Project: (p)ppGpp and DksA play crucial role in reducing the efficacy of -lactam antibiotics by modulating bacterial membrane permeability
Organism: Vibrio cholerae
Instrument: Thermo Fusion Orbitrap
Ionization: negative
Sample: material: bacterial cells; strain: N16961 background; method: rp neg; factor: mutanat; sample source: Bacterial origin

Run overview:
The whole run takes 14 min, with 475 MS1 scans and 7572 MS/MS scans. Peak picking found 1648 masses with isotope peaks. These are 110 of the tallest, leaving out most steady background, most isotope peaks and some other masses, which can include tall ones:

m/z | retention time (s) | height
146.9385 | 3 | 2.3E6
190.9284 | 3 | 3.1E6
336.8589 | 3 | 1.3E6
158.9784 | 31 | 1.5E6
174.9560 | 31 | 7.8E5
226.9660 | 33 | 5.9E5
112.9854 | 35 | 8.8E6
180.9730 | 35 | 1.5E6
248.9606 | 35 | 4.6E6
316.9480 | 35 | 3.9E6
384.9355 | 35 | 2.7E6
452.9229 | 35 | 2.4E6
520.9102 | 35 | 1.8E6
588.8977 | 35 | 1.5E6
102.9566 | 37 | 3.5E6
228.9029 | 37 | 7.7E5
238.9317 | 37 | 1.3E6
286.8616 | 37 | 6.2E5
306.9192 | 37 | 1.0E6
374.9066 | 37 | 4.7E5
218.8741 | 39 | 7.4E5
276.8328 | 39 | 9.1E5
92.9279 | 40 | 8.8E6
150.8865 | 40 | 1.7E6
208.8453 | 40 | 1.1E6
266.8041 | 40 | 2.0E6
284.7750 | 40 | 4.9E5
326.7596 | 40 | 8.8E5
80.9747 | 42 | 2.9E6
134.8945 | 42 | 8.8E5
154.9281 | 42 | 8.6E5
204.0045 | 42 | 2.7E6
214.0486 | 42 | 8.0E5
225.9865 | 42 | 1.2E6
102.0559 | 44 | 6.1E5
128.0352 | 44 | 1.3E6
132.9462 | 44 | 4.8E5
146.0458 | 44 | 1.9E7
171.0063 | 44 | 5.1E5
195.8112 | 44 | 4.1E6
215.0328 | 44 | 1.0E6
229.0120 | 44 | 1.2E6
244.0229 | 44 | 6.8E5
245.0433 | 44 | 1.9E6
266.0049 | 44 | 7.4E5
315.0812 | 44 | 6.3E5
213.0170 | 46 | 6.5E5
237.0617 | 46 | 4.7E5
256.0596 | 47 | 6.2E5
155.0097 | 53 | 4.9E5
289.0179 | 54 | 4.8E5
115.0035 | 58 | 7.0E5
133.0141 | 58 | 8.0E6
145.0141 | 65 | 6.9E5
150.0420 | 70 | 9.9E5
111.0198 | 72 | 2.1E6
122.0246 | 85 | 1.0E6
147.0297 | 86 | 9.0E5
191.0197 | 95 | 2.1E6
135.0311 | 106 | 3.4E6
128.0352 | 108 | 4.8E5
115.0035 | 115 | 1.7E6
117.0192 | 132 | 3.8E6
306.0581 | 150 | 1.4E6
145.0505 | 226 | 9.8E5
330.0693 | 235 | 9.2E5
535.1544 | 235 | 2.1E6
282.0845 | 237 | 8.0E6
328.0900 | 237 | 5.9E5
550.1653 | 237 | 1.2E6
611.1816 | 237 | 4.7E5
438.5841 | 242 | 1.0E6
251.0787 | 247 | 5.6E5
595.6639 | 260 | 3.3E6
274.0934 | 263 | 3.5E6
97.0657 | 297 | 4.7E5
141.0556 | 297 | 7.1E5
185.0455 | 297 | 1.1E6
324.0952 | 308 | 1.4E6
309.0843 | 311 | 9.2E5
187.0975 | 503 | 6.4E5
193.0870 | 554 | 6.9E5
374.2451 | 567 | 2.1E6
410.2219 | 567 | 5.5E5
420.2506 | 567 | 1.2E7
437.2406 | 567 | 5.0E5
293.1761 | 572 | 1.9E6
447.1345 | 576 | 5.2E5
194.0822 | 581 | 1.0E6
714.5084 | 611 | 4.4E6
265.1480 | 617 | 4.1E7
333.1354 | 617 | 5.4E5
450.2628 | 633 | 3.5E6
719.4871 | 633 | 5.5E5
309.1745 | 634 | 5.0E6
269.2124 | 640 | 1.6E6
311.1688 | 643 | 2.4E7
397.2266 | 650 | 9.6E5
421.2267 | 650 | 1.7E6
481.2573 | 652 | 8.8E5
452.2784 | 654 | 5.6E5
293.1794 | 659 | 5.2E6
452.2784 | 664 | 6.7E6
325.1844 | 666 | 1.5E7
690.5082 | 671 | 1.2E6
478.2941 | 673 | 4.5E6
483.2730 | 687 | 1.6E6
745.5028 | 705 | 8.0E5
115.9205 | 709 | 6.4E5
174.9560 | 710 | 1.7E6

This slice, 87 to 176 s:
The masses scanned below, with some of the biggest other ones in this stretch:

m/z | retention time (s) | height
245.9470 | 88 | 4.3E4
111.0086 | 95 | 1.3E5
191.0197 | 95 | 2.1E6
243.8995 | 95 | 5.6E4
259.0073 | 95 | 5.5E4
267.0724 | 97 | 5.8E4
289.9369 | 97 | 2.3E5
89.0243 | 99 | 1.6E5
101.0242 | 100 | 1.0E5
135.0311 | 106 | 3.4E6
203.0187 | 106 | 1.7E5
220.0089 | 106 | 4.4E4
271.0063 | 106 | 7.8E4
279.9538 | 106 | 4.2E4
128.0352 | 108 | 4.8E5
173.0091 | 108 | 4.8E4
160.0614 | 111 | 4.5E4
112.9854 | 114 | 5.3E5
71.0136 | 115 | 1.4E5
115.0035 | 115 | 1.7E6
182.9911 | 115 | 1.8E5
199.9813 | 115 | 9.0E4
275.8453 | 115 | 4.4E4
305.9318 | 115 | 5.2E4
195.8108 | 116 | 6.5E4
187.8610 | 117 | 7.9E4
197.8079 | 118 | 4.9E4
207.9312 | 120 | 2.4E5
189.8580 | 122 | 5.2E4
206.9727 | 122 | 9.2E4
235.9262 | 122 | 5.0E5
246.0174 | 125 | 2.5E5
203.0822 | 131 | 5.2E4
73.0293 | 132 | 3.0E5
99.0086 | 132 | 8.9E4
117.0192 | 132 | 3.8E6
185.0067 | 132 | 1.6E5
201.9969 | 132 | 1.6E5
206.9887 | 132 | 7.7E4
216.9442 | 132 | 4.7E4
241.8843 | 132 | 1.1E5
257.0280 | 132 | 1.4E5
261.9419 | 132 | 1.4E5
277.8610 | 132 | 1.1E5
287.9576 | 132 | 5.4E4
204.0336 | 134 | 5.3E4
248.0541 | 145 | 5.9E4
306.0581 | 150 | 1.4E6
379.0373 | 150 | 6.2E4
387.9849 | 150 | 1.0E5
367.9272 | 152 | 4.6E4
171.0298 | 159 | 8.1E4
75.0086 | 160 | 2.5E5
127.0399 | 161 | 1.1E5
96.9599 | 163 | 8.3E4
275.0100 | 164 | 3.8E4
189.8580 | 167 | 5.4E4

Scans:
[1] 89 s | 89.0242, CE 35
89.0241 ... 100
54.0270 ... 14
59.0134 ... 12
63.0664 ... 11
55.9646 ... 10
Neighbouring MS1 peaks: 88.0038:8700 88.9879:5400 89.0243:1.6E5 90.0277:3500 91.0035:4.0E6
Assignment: The ion is C3H5O3-. This scan alone may not settle the call.

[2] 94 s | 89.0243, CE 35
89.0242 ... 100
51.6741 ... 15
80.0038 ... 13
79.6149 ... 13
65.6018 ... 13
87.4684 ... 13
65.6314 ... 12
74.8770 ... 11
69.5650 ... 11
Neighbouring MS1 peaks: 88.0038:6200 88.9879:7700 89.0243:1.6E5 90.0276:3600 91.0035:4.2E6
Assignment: The ion is C3H5O3-. This scan alone may not settle the call.

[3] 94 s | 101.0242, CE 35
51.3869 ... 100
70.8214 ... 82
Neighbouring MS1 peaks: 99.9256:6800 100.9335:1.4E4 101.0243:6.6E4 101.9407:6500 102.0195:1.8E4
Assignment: The ion is C4H5O3-. This scan alone may not settle the call. Some main peaks are unassigned, so the spectrum may be mixed.

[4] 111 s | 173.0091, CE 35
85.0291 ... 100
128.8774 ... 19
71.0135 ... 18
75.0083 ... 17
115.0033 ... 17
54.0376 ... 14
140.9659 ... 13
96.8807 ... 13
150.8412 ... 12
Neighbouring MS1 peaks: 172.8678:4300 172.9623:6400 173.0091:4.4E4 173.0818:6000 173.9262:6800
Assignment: Likely formula C6H6O6 ([M-H]-, ion C6H5O6-).
Chance of each structure for C6H6O6 [M-H]-:
- 0.49 Aconitic acid, O=C(O)C=C(CC(=O)O)C(=O)O
- 0.05 4-(carboxymethoxy)-4-oxobut-2-enoic acid, O=C(O)C=CC(=O)OCC(=O)O
- 0.05 2,3-dimethylidenebutanediperoxoic acid, C=C(C(=C)C(=O)OO)C(=O)OO
- 0.41 other
Assigned peaks:
- 115.0033: C4H3O4-
- 85.0291: C4H5O2-
- 75.0083: C2H3O3-
- 71.0135: C3H3O2-

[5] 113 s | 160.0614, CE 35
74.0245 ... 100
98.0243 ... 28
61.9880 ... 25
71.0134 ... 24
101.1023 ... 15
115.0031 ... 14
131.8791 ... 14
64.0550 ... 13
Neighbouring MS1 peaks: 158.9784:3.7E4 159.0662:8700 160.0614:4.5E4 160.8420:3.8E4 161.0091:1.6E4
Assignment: The ion is C6H10NO4-.
Assigned peaks:
- 115.0031: C4H3O4-
- 98.0243: C4H4NO2-
- 74.0245: C2H4NO2-
- 71.0134: C3H3O2-

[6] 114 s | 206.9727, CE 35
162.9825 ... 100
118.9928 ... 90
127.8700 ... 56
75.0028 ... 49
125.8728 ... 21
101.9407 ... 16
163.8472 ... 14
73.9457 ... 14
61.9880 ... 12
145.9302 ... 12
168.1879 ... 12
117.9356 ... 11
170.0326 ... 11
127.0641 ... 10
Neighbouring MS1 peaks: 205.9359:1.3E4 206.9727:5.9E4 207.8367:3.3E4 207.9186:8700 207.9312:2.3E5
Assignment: Likely inorganic or metal-containing ion.

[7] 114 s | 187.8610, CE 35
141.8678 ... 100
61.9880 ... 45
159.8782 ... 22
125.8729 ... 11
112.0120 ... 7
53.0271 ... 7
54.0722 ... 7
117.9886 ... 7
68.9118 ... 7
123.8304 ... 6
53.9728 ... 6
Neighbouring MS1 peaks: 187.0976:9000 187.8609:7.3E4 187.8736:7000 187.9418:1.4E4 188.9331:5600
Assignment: Likely inorganic or metal-containing ion.

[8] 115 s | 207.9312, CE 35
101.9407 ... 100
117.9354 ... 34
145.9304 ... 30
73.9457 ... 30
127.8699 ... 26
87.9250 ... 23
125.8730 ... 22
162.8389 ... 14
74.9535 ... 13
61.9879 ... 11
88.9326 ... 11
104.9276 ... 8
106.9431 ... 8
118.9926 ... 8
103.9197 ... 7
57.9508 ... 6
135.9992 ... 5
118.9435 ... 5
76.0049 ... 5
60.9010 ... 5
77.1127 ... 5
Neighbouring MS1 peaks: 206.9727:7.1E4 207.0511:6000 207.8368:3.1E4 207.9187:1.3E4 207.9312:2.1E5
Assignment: Likely inorganic or metal-containing ion.

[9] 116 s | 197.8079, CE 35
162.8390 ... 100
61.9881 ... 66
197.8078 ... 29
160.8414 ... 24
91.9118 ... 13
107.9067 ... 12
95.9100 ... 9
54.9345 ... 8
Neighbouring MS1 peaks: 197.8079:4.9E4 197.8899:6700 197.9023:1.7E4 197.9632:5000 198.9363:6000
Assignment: Likely inorganic or metal-containing ion. This scan alone may not settle the call.

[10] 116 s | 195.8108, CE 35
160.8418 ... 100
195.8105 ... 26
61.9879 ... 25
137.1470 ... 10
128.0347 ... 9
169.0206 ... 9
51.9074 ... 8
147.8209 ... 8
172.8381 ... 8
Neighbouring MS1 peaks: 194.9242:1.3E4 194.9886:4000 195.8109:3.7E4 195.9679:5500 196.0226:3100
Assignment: Likely inorganic or metal-containing ion. This scan alone may not settle the call.

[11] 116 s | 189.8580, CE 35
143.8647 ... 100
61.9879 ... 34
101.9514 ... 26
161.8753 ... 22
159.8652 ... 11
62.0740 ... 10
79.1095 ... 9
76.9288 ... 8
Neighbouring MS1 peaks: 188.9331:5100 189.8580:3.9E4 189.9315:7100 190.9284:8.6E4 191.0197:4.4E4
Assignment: Likely inorganic or metal-containing ion.

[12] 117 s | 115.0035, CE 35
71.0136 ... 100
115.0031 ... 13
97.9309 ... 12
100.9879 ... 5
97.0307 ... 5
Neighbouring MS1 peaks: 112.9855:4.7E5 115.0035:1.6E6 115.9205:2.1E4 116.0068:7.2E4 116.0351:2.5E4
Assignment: The ion is C4H3O4-.
Assigned peaks:
- 115.0031: C4H3O4- precursor
- 100.9879: C3HO4-
- 71.0136: C3H3O2-

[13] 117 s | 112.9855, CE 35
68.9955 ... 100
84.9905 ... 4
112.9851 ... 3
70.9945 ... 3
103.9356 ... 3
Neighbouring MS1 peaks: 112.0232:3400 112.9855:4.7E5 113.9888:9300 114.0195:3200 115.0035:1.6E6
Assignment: Tentatively Trifluoroacetic acid, O=C(O)C(F)(F)F (C2HF3O2, [M-H]-).
Chance of each structure for C2HF3O2 [M-H]-:
- 0.51 Trifluoroacetic acid, O=C(O)C(F)(F)F
- 0.49 other
Assigned peaks:
- 112.9851: C2F3O2- precursor
- 84.9905: CF3O-
- 68.9955: CF3-

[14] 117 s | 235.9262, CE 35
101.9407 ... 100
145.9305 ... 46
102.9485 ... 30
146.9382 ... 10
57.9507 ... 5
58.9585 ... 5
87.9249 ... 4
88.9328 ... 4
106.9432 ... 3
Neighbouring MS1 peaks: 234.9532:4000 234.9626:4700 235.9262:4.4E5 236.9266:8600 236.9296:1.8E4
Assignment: Likely inorganic or metal-containing ion.

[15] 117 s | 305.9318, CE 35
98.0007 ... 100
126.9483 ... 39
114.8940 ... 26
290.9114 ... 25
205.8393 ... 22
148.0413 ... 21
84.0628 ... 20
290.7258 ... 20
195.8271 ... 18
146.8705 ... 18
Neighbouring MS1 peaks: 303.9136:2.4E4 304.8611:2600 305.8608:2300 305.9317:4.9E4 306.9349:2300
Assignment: Likely inorganic or metal-containing ion.

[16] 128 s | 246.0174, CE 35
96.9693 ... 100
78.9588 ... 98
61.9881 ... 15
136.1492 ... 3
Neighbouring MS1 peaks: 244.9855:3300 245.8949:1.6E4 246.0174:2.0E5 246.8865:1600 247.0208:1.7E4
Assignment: The ion is C8H9NO6P-.
Assigned peaks:
- 96.9693: H2O4P-
- 78.9588: O3P-

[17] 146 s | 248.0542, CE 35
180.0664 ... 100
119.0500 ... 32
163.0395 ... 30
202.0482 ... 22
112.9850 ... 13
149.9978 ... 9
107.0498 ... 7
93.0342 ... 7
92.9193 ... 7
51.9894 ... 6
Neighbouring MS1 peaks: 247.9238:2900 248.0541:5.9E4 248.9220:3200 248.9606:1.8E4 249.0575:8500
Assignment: The ion is C10H11NNaO5-. Class: Carboxylic acids and derivatives. Another ion of the same compound would help confirm this.
Assigned peaks:
- 202.0482: C9H9NNaO3-
- 180.0664: C9H10NO3-
- 163.0395: C9H7O3-
- 119.0500: C8H7O-
- 112.9850: C2H2NaO4-
- 107.0498: C7H7O-
- 93.0342: C6H5O-

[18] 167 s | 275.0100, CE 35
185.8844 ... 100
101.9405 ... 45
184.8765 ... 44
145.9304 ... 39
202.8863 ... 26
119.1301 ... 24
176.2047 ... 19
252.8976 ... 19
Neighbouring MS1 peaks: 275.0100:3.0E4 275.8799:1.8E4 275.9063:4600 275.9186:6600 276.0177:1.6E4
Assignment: Likely inorganic or metal-containing ion.

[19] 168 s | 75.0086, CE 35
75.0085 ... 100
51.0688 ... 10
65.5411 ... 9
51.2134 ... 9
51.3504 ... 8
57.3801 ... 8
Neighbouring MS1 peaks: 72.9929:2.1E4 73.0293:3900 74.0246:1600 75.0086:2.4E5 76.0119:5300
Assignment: Ion formula probably C2H3O3-. This scan alone may not settle the call.

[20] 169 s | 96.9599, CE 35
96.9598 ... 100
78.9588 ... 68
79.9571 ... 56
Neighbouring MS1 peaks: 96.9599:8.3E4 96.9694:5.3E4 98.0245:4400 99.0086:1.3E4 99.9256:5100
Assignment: Likely inorganic or metal-containing ion. This scan alone may not settle the call.

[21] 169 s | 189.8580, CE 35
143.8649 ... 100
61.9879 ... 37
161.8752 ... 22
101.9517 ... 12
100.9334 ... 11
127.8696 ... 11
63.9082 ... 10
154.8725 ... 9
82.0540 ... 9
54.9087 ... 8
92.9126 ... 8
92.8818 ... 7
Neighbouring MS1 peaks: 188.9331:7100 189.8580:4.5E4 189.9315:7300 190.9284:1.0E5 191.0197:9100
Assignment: Likely inorganic or metal-containing ion.

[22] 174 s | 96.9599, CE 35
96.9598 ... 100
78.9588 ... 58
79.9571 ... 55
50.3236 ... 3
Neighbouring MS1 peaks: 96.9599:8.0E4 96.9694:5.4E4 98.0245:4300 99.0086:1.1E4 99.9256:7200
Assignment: Likely inorganic or metal-containing ion. This scan alone may not settle the call.

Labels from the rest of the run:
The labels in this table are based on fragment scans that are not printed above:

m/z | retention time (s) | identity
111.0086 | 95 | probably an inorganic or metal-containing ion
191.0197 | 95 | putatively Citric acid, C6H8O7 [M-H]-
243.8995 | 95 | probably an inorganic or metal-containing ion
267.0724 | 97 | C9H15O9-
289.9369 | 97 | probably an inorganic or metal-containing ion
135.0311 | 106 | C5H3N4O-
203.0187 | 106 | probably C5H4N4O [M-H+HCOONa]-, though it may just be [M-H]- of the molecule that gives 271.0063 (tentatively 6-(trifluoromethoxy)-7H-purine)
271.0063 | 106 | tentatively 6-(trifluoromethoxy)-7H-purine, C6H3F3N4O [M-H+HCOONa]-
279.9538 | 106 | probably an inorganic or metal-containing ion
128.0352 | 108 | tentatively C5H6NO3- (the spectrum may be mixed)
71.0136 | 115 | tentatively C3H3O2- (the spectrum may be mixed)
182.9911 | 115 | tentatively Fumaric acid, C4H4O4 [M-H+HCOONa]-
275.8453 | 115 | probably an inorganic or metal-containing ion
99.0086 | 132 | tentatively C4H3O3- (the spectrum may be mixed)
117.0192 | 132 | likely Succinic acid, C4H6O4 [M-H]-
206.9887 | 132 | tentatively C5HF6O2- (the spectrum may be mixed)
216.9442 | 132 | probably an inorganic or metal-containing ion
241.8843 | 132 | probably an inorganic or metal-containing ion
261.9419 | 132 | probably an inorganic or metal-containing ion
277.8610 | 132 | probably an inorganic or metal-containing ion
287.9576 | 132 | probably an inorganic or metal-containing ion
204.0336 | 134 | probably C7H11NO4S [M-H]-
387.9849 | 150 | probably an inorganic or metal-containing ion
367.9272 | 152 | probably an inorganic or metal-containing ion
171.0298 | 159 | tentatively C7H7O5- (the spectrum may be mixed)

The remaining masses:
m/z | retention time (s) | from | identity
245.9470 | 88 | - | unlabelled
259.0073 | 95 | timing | probably [M-H+HCOONa]- of the molecule that gives 191.0197 (putatively Citric acid)
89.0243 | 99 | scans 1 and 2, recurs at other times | probably C3H5O3- (perhaps background, or a peak's tail)
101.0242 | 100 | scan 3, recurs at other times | probably C4H5O3- (the spectrum may be mixed) (perhaps background, or a peak's tail)
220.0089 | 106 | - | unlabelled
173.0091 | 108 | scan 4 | probably C6H6O6 [M-H]-
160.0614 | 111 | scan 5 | C6H10NO4-
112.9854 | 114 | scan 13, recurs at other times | tentatively Trifluoroacetic acid, C2HF3O2 [M-H]-, usually a lab contaminant (perhaps background, or a peak's tail)
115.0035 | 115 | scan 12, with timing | probably [M-H]- of the molecule that gives 182.9911 (tentatively Fumaric acid)
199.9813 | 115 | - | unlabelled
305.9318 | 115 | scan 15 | probably an inorganic or metal-containing ion
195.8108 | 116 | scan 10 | probably an inorganic or metal-containing ion
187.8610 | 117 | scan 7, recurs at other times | probably an inorganic or metal-containing ion (perhaps background, or a peak's tail)
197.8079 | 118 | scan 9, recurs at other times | probably an inorganic or metal-containing ion (perhaps background, or a peak's tail)
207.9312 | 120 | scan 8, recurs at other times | probably an inorganic or metal-containing ion (perhaps background, or a peak's tail)
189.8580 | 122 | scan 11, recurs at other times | probably an inorganic or metal-containing ion (perhaps background, or a peak's tail)
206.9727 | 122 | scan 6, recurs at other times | probably an inorganic or metal-containing ion (perhaps background, or a peak's tail)
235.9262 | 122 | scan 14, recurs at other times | probably an inorganic or metal-containing ion (perhaps background, or a peak's tail)
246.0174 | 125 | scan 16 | C8H9NO6P-
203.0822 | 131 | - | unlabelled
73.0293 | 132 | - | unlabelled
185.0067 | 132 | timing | probably [M-H+HCOONa]- of the molecule that gives 117.0192 (likely Succinic acid)
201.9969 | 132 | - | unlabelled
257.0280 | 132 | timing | probably [2M+Na-2H]- of the molecule that gives 117.0192 (likely Succinic acid)
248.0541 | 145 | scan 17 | probably C10H11NNaO5-
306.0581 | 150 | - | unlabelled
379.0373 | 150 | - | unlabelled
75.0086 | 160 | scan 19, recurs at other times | tentatively C2H3O3- (perhaps background, or a peak's tail)
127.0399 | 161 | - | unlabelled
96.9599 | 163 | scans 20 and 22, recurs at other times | probably an inorganic or metal-containing ion (perhaps background, or a peak's tail)
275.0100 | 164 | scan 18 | probably an inorganic or metal-containing ion
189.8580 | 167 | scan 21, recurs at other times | probably an inorganic or metal-containing ion (perhaps background, or a peak's tail)

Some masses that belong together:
- At 95 s, 2 masses probably come from one molecule, putatively Citric acid (C6H8O7): 191.0197 [M-H]- and 259.0073 [M-H+HCOONa]-.
- At 115 s, 2 masses probably come from one molecule, tentatively Fumaric acid (C4H4O4): 182.9911 [M-H+HCOONa]- and 115.0035 [M-H]-.
- At 132 s, 3 masses probably come from one molecule, likely Succinic acid (C4H6O4): 117.0192 [M-H]-, 185.0067 [M-H+HCOONa]- and 257.0280 [2M+Na-2H]-.